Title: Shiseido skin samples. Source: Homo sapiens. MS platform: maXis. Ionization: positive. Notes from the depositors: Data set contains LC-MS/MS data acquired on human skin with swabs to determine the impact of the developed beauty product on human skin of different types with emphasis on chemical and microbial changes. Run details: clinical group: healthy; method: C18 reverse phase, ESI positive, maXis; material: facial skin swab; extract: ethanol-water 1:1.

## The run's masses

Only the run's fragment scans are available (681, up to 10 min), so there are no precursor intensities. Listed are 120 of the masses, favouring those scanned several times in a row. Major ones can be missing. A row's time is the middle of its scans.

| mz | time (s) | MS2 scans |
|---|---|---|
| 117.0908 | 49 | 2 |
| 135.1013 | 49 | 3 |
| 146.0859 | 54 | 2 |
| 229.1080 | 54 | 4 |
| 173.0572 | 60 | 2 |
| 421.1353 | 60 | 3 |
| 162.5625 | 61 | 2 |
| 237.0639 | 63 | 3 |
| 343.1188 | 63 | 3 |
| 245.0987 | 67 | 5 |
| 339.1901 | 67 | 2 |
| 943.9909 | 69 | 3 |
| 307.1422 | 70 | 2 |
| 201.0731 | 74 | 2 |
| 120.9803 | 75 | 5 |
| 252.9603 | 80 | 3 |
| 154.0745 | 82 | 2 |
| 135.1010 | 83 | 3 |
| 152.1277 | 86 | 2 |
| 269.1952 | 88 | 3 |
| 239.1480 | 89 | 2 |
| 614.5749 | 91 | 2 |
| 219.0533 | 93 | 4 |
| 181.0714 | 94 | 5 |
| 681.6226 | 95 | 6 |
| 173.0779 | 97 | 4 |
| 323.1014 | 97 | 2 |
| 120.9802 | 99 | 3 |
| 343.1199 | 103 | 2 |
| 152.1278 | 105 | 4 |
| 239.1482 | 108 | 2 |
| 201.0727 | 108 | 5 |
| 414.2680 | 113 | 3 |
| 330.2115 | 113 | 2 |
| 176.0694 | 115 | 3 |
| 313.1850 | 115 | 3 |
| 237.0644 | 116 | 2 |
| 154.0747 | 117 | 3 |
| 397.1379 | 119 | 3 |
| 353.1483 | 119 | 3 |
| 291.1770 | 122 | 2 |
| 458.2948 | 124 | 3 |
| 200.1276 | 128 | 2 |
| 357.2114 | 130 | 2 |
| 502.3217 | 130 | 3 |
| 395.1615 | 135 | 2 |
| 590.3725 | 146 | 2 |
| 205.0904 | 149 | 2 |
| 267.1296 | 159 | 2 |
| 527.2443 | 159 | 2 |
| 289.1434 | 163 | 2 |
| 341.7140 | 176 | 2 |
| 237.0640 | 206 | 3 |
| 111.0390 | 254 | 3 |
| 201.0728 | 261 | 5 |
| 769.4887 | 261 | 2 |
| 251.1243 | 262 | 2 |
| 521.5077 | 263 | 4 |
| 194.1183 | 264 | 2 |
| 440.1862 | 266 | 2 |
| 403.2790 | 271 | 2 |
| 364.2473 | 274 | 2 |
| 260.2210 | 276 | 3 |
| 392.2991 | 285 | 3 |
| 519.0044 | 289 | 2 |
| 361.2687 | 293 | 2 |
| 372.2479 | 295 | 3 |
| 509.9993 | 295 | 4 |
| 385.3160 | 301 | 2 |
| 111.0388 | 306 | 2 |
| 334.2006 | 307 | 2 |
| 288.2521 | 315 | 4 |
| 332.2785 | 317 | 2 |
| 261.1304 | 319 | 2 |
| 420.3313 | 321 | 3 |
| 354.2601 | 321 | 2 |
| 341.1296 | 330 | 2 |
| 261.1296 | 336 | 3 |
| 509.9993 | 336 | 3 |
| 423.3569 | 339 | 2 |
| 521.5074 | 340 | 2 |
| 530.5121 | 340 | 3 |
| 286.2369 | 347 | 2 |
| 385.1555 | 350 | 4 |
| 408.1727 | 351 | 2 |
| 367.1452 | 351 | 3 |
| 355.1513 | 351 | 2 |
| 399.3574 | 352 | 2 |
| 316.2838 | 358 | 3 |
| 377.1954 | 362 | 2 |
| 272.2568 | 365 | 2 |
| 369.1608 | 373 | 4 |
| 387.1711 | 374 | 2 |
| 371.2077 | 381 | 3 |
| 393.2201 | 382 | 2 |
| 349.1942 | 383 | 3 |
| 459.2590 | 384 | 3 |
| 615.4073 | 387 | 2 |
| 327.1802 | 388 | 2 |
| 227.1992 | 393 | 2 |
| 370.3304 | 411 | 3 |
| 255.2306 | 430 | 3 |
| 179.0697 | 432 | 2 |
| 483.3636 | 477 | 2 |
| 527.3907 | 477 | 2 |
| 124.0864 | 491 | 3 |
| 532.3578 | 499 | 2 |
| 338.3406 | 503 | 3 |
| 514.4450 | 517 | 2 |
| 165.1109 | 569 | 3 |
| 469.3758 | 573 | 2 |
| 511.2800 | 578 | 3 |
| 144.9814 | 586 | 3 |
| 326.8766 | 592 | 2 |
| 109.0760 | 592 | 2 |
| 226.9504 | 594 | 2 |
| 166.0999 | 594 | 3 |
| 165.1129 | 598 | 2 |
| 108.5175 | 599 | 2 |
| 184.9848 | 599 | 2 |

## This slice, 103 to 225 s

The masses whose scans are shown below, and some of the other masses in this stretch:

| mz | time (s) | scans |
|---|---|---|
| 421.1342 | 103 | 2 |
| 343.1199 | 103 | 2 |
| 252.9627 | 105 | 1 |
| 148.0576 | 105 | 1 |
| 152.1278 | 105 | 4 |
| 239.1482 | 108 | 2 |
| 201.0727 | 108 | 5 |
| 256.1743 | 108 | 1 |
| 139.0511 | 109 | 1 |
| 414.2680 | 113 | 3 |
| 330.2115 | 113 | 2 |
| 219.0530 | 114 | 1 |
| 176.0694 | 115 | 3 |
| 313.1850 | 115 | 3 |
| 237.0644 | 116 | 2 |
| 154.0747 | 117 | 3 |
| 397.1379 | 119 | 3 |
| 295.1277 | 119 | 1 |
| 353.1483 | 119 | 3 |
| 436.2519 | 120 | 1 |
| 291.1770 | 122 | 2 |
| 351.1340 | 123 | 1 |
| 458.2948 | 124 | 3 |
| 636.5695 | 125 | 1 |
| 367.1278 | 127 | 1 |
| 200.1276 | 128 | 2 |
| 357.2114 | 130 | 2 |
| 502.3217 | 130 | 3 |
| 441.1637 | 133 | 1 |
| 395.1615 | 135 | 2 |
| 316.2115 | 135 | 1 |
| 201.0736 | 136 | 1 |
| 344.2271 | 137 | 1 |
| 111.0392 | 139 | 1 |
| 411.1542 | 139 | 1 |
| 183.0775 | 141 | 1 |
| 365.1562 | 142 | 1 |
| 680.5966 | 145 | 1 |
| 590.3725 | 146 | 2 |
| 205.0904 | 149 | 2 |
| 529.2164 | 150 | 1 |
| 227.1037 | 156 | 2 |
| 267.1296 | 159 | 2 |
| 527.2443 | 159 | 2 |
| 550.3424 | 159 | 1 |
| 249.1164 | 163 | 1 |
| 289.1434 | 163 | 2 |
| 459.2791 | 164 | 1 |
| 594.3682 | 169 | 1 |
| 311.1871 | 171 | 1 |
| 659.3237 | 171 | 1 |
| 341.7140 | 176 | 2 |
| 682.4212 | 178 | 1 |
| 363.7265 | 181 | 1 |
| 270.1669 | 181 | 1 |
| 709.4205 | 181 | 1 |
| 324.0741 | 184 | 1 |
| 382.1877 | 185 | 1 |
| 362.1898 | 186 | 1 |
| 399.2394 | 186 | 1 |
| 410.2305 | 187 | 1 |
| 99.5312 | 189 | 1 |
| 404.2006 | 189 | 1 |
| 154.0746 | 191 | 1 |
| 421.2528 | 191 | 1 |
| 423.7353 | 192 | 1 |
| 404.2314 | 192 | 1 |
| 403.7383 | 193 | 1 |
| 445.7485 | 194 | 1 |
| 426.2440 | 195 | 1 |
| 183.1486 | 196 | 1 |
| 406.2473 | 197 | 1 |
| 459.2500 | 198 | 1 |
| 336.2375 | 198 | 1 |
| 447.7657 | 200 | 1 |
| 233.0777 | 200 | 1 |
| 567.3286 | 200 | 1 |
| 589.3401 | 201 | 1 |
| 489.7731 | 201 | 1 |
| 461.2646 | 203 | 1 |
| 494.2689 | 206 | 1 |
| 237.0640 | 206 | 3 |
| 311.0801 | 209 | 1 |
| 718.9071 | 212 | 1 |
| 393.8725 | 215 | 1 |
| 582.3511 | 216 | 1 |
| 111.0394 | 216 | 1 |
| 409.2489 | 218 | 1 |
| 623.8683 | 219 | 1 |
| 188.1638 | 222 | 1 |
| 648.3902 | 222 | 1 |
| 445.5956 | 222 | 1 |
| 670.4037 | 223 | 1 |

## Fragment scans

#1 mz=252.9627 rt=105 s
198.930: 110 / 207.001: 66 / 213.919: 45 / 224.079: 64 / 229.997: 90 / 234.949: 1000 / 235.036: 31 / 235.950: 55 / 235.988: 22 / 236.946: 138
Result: Reads as inorganic or metal-containing ion.

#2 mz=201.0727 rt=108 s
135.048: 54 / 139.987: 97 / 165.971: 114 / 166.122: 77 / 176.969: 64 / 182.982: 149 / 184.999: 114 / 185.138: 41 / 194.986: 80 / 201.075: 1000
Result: Reads as inorganic or metal-containing ion. This scan alone may not settle the call.

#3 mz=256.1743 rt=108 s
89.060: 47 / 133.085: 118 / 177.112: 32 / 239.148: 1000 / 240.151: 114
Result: Likely pentaethylene glycol, OCCOCCOCCOCCOCCO (C10H22O6, [M+NH4]+). This scan alone may not settle the call.
Peak assignments: 89.060 C4H9O2+ (piece *CCOCCO); 133.085 C6H13O3+ (piece *CCOCCOCCO); 239.148 C10H23O6+
Chance of each structure for C10H22O6 [M+NH4]+: pentaethylene glycol, OCCOCCOCCOCCOCCO, p=0.78; something else, p=0.22

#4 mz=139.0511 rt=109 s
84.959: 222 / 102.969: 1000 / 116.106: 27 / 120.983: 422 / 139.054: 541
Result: Reads as inorganic or metal-containing ion. This scan alone may not settle the call.

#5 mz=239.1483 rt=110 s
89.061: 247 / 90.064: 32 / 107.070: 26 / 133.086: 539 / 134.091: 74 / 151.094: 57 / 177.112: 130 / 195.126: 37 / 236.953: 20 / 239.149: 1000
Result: Elutes with scan 3, and the two masses fit one molecule, C10H22O6, as [M+NH4]+ there and [M+H]+ here. Likely pentaethylene glycol, OCCOCCOCCOCCOCCO (C10H22O6, [M+H]+). Likely class: Organooxygen compounds. This scan alone may not settle the call.
Peak assignments: 89.061 C4H9O2+ (piece *CCOCCO); 107.070 C4H11O3+ (piece *OCCOCCO); 133.086 C6H13O3+ (piece *CCOCCOCCO); 177.112 C8H17O4+ (piece *CCOCCOCCOCCO); 239.149 precursor
Chance of each structure for C10H22O6 [M+H]+: pentaethylene glycol, OCCOCCOCCOCCOCCO, p=0.86; something else, p=0.14

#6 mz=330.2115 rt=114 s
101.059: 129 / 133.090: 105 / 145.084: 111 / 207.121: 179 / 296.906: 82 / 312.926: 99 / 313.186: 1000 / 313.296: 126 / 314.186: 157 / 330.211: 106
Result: Ion formula probably C13H32NO8+. Another ion of the same compound would help confirm this.
Peak assignments: 101.059 C5H9O2+; 145.084 C7H13O3+; 313.186 C13H29O8+; 330.211 precursor

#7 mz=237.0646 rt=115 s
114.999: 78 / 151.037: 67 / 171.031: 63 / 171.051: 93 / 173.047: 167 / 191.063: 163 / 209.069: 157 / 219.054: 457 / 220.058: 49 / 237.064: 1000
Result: Reads as metal adduct ion.

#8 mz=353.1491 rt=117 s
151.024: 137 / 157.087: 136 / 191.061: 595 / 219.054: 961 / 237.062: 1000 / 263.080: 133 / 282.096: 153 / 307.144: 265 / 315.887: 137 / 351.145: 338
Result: Ion formula probably C20H21N2O4+. This scan alone may not settle the call.

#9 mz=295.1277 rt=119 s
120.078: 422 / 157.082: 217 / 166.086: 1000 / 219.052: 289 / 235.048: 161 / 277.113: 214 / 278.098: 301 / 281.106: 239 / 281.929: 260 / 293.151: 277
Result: Likely Glutamylphenylalanine, NC(CCC(=O)NC(Cc1ccccc1)C(=O)O)C(=O)O (C14H18N2O5, [M+H]+). Likely class: Carboxylic acids and derivatives.
Peak assignments: 166.086 C9H12NO2+ (piece *NC(Cc1ccccc1)C(=O)O)
Chance of each structure for C14H18N2O5 [M+H]+: Glutamylphenylalanine, NC(CCC(=O)NC(Cc1ccccc1)C(=O)O)C(=O)O, p=0.72; 4-amino-4-[(1-carboxy-2-phenylethyl)carbamoyl]butanoic acid, NC(CCC(=O)O)C(=O)NC(Cc1ccccc1)C(=O)O, p=0.06; something else, p=0.22

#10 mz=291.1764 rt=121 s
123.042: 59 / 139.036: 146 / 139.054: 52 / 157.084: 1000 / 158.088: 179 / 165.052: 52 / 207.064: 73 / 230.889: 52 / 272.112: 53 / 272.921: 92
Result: Composition C12H28NaO6+; not identified further. Another ion of the same compound would help confirm this.

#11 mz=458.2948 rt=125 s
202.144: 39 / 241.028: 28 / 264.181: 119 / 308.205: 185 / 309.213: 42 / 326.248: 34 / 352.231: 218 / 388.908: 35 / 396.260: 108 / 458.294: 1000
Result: Ranked ion formulas (unconfirmed): C24H44NO5S+, score 0.31.

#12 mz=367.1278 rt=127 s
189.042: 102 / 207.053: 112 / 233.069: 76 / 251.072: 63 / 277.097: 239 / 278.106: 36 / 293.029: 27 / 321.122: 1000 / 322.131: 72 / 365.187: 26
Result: Ranked ion formulas (unconfirmed): C20H19N2O5+, score 0.66. Top candidate: [M+H]+ of C20H18N2O5. Under C20H19N2O5+: assigned product ions: 321.122 C19H17N2O3+, 277.097 C17H13N2O2+, 251.072 C16H11O3+. Losses from the precursor: CH2O2 to 321.122.

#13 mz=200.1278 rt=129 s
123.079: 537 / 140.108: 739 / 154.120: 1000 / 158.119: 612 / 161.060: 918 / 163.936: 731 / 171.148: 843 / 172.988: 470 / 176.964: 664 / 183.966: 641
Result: Ion formula probably C10H18NO3+.

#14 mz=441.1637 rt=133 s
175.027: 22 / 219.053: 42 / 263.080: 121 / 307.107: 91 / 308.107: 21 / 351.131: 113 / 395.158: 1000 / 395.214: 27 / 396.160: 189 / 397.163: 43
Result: Ranked ion formulas (unconfirmed): C23H25N2O7+, score 0.54; C18H25N4O9+, score 0.09. Top candidate: [M+H]+ of C23H24N2O7. Under C23H25N2O7+: assigned product ions: 395.158 C22H23N2O5+, 307.107 C18H15N2O3+, 263.080 C16H11N2O2+. Losses from the precursor: CH2O2 to 395.158.

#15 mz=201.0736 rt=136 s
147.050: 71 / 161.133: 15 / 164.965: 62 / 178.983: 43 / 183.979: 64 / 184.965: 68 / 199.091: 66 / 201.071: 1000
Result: Reads as inorganic or metal-containing ion. This scan alone may not settle the call.

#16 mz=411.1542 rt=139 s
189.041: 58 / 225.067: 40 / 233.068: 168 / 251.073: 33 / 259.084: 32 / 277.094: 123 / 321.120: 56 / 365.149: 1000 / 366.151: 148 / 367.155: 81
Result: Ranked ion formulas (unconfirmed): C22H23N2O6+, score 0.63. Top candidate: [M+H]+ of C22H22N2O6. Under C22H23N2O6+: assigned ions: 365.149 C21H21N2O4+, 189.041 C7H9O6+. Losses from the precursor: CH2O2 to 365.149.

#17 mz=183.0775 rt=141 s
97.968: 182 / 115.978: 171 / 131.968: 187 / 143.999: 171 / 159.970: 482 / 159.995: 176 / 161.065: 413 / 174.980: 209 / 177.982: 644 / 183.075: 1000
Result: Reads as inorganic or metal-containing ion. This scan alone may not settle the call.

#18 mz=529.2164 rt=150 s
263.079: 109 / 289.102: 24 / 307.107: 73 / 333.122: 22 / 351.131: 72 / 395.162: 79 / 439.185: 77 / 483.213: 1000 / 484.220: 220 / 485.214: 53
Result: Ranked ion formulas (unconfirmed): C27H33N2O9+, score 0.29; C31H33N2O4S+, score 0.21. Losses from the precursor: CH2O2 to 483.213.

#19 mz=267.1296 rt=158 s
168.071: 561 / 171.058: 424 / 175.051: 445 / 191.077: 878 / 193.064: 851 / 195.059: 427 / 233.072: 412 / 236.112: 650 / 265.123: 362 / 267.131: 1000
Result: No confident match or formula.

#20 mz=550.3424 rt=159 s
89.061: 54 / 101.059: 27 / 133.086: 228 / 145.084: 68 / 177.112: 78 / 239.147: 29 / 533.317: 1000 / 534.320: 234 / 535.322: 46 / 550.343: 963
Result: Likely formula C23H48O13 ([M+NH4]+, ion C23H52NO13+). Likely class: Glycerolipids.
Peak assignments: 89.061 C4H9O2+; 133.086 C6H13O3+; 145.084 C7H13O3+; 177.112 C8H17O4+; 533.317 C23H49O13+; 550.343 precursor
Chance of each structure for C23H48O13 [M+NH4]+: OCCOCCOCCOCCOCCOCC(O)COCCOCCOCCOCCOCCO (in silico), p=0.09; OCCOCCOCCOCCOCCOCCOCC(O)COCCOCCOCCOCCO (in silico), p=0.04; something else, p=0.87

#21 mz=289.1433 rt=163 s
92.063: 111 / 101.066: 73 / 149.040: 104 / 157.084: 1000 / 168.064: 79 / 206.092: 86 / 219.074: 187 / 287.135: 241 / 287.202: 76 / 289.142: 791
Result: Ion formula probably C17H21O4+.
Peak assignments: 157.084 C8H13O3+; 289.142 precursor

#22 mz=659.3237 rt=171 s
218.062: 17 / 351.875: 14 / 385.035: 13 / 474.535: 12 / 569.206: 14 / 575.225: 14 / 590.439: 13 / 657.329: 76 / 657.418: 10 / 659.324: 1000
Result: Ion formula probably C27H56KO15+. Another ion of the same compound would help confirm this.

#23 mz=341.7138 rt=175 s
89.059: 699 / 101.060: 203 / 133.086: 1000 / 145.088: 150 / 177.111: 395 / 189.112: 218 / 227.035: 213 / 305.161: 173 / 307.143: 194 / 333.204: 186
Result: By mass alone: 89.059 C4H9O2+.

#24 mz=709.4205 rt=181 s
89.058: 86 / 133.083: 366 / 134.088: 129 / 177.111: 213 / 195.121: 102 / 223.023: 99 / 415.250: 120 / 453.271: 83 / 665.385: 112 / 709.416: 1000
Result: By mass alone: 89.058 C4H9O2+.

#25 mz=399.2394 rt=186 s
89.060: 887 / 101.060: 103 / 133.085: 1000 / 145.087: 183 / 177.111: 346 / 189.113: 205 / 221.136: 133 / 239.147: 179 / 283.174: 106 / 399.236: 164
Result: By mass alone: 89.060 C4H9O2+.

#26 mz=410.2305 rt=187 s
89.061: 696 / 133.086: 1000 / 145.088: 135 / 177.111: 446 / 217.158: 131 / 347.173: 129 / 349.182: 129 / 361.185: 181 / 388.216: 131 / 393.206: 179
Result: Losses from the precursor: NH3 to 393.206. By mass alone: 89.061 C4H9O2+.

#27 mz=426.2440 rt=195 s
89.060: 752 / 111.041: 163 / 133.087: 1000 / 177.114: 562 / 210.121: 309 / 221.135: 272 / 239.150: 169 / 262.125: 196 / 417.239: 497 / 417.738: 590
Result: By mass alone: 89.060 C4H9O2+.

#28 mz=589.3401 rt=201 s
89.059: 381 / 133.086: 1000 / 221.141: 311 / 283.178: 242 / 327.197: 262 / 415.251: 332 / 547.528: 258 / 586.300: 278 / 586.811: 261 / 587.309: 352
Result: By mass alone: 89.059 C4H9O2+.

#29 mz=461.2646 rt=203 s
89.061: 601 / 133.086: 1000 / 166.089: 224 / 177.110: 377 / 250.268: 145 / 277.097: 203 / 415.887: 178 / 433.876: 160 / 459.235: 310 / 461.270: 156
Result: By mass alone: 89.061 C4H9O2+.

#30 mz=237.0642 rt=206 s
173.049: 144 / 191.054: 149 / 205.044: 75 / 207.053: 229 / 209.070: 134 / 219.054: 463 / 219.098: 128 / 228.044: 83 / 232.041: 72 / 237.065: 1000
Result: Ion formula probably C14H9N2O2+. Possibly formed in the source.

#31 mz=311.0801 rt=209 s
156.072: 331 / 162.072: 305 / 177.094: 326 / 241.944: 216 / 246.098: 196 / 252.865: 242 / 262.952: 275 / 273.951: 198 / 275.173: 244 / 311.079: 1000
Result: Composition C12H15N4O4S+; not identified further. This scan alone may not settle the call.

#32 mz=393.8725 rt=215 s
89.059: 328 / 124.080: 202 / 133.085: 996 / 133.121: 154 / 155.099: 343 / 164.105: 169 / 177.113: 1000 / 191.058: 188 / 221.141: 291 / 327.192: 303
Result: By mass alone: 133.121 C7H17O2+, 89.059 C4H9O2+.

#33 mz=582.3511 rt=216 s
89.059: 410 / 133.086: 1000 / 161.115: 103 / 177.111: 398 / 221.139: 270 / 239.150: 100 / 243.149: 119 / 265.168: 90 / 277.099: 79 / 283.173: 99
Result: Ranked ion formulas (unconfirmed): C27H52NO12+, score 0.19. By mass alone: 89.059 C4H9O2+.

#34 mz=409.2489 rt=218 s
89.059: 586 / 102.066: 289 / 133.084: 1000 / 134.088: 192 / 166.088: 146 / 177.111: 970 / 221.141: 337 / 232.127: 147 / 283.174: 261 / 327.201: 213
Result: By mass alone: 89.059 C4H9O2+.

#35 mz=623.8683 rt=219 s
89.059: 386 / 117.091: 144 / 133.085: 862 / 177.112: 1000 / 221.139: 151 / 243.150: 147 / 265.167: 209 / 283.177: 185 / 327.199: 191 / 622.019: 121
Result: By mass alone: 89.059 C4H9O2+.

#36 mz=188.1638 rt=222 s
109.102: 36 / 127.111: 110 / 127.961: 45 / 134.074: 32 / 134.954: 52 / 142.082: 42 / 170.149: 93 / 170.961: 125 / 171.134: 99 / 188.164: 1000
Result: Ion formula probably C10H22NO2+.

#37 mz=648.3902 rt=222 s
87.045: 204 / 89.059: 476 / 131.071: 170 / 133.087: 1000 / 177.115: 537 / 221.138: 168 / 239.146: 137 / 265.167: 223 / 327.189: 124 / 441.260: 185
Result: By mass alone: 89.059 C4H9O2+, 87.045 C4H7O2+.

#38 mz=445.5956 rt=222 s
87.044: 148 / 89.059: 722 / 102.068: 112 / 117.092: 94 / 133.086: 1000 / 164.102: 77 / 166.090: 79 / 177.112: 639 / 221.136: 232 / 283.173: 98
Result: By mass alone: 89.059 C4H9O2+, 87.044 C4H7O2+.

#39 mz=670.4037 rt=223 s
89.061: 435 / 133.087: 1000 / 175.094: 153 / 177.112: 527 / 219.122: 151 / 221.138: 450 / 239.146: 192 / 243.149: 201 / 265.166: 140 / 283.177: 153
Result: Ion formula probably C31H60NO14+. This scan alone may not settle the call.
Peak assignments: 89.061 C4H9O2+; 133.087 C6H13O3+; 177.112 C8H17O4+; 219.122 C10H19O5+; 221.138 C10H21O5+; 239.146 C10H23O6+; 265.166 C12H25O6+; 283.177 C12H27O7+

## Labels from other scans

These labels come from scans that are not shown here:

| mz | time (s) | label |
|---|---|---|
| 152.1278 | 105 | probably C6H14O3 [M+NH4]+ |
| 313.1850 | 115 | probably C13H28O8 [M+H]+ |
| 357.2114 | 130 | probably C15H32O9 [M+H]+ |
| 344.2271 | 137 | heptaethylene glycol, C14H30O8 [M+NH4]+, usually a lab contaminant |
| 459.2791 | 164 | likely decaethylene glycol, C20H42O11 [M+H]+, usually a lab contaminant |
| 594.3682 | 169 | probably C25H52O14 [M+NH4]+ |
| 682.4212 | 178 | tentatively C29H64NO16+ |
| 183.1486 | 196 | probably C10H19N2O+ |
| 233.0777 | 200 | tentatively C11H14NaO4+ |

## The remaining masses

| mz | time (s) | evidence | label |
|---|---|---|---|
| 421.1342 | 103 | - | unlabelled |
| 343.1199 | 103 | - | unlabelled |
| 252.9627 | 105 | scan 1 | probably an inorganic or metal-containing ion |
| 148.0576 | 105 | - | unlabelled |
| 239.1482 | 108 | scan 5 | likely pentaethylene glycol, C10H22O6 [M+H]+, usually a lab contaminant |
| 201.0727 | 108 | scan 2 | probably an inorganic or metal-containing ion |
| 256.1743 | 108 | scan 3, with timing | probably [M+NH4]+ of the molecule that gives 239.1482 (likely pentaethylene glycol), usually a lab contaminant |
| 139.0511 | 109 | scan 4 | probably an inorganic or metal-containing ion, in a PEG-type series, so probably a contaminant |
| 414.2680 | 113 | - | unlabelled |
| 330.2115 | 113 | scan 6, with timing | probably [M+NH4]+ of the molecule that gives 313.1850 (C13H28O8) |
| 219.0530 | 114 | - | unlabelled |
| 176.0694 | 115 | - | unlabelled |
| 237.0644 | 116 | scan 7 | probably a metal adduct ion |
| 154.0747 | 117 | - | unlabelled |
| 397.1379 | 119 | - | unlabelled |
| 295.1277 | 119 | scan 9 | likely Glutamylphenylalanine, C14H18N2O5 [M+H]+ |
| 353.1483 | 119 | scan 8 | tentatively C20H21N2O4+ |
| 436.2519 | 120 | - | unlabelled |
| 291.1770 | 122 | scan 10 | probably C12H28NaO6+ |
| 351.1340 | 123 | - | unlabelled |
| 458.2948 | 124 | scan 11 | unlabelled |
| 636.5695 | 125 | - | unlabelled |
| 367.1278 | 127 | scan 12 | unlabelled |
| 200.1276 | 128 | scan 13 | tentatively C10H18NO3+ |
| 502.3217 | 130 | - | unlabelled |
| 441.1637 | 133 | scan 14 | unlabelled |
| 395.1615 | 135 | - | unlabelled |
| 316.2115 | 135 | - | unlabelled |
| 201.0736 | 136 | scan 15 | probably an inorganic or metal-containing ion |
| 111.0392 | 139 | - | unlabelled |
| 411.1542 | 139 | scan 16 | unlabelled |
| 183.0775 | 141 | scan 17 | probably an inorganic or metal-containing ion, in a PEG-type series, so probably a contaminant |
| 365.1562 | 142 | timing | probably [M+K]+ of the molecule that gives 344.2271 (heptaethylene glycol), usually a lab contaminant |
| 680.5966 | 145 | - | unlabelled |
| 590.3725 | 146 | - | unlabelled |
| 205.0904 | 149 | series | probably an ethoxylated polymer, one of a series with steps of C2H4O |
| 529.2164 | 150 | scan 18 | unlabelled |
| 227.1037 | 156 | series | probably an ethoxylated polymer, one of a series with steps of C2H4O |
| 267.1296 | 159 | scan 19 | unlabelled |
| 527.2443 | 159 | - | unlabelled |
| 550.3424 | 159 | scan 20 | probably C23H48O13 [M+NH4]+ |
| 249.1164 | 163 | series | probably an ethoxylated polymer, one of a series with steps of C2H4O |
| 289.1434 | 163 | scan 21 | tentatively C17H21O4+ |
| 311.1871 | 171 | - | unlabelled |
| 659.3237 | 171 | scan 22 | tentatively C27H56KO15+ |
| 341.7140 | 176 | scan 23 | unlabelled |
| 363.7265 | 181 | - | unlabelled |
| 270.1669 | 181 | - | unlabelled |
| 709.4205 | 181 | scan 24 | unlabelled |
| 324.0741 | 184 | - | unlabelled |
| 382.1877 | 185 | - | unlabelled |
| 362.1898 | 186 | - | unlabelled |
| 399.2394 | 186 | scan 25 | unlabelled |
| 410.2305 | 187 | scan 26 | unlabelled |
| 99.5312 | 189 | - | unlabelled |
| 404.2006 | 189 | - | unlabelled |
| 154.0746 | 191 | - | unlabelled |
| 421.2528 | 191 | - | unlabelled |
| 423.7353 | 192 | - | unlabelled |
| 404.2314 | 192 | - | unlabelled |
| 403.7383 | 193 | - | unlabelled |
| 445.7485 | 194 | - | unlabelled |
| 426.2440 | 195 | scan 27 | unlabelled |
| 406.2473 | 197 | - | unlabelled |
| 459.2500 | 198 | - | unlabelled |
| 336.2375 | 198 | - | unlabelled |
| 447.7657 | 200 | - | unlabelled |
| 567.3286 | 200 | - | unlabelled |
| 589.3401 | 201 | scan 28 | unlabelled |
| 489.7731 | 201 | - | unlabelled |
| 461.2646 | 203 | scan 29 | unlabelled |
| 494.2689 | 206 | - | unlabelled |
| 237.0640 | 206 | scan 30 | tentatively C14H9N2O2+ |
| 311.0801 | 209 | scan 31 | probably C12H15N4O4S+ |
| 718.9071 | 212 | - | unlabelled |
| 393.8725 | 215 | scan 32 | unlabelled |
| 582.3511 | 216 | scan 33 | unlabelled |
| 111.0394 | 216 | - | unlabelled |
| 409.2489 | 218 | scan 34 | unlabelled |
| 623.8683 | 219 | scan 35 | unlabelled |
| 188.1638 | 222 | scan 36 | tentatively C10H22NO2+ |
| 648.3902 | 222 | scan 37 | unlabelled |
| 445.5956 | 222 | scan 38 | unlabelled |
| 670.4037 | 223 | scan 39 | tentatively C31H60NO14+ |

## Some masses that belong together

- At 108 s, 2 masses probably come from one molecule, likely pentaethylene glycol (C10H22O6), usually a lab contaminant: 239.1482 [M+H]+ and 256.1743 [M+NH4]+.
- At 115 s, 2 masses probably come from one molecule, C13H28O8: 313.1850 [M+H]+ and 330.2115 [M+NH4]+.
- At 137 s, 2 masses probably come from one molecule, heptaethylene glycol (C14H30O8), usually a lab contaminant: 344.2271 [M+NH4]+ and 365.1562 [M+K]+.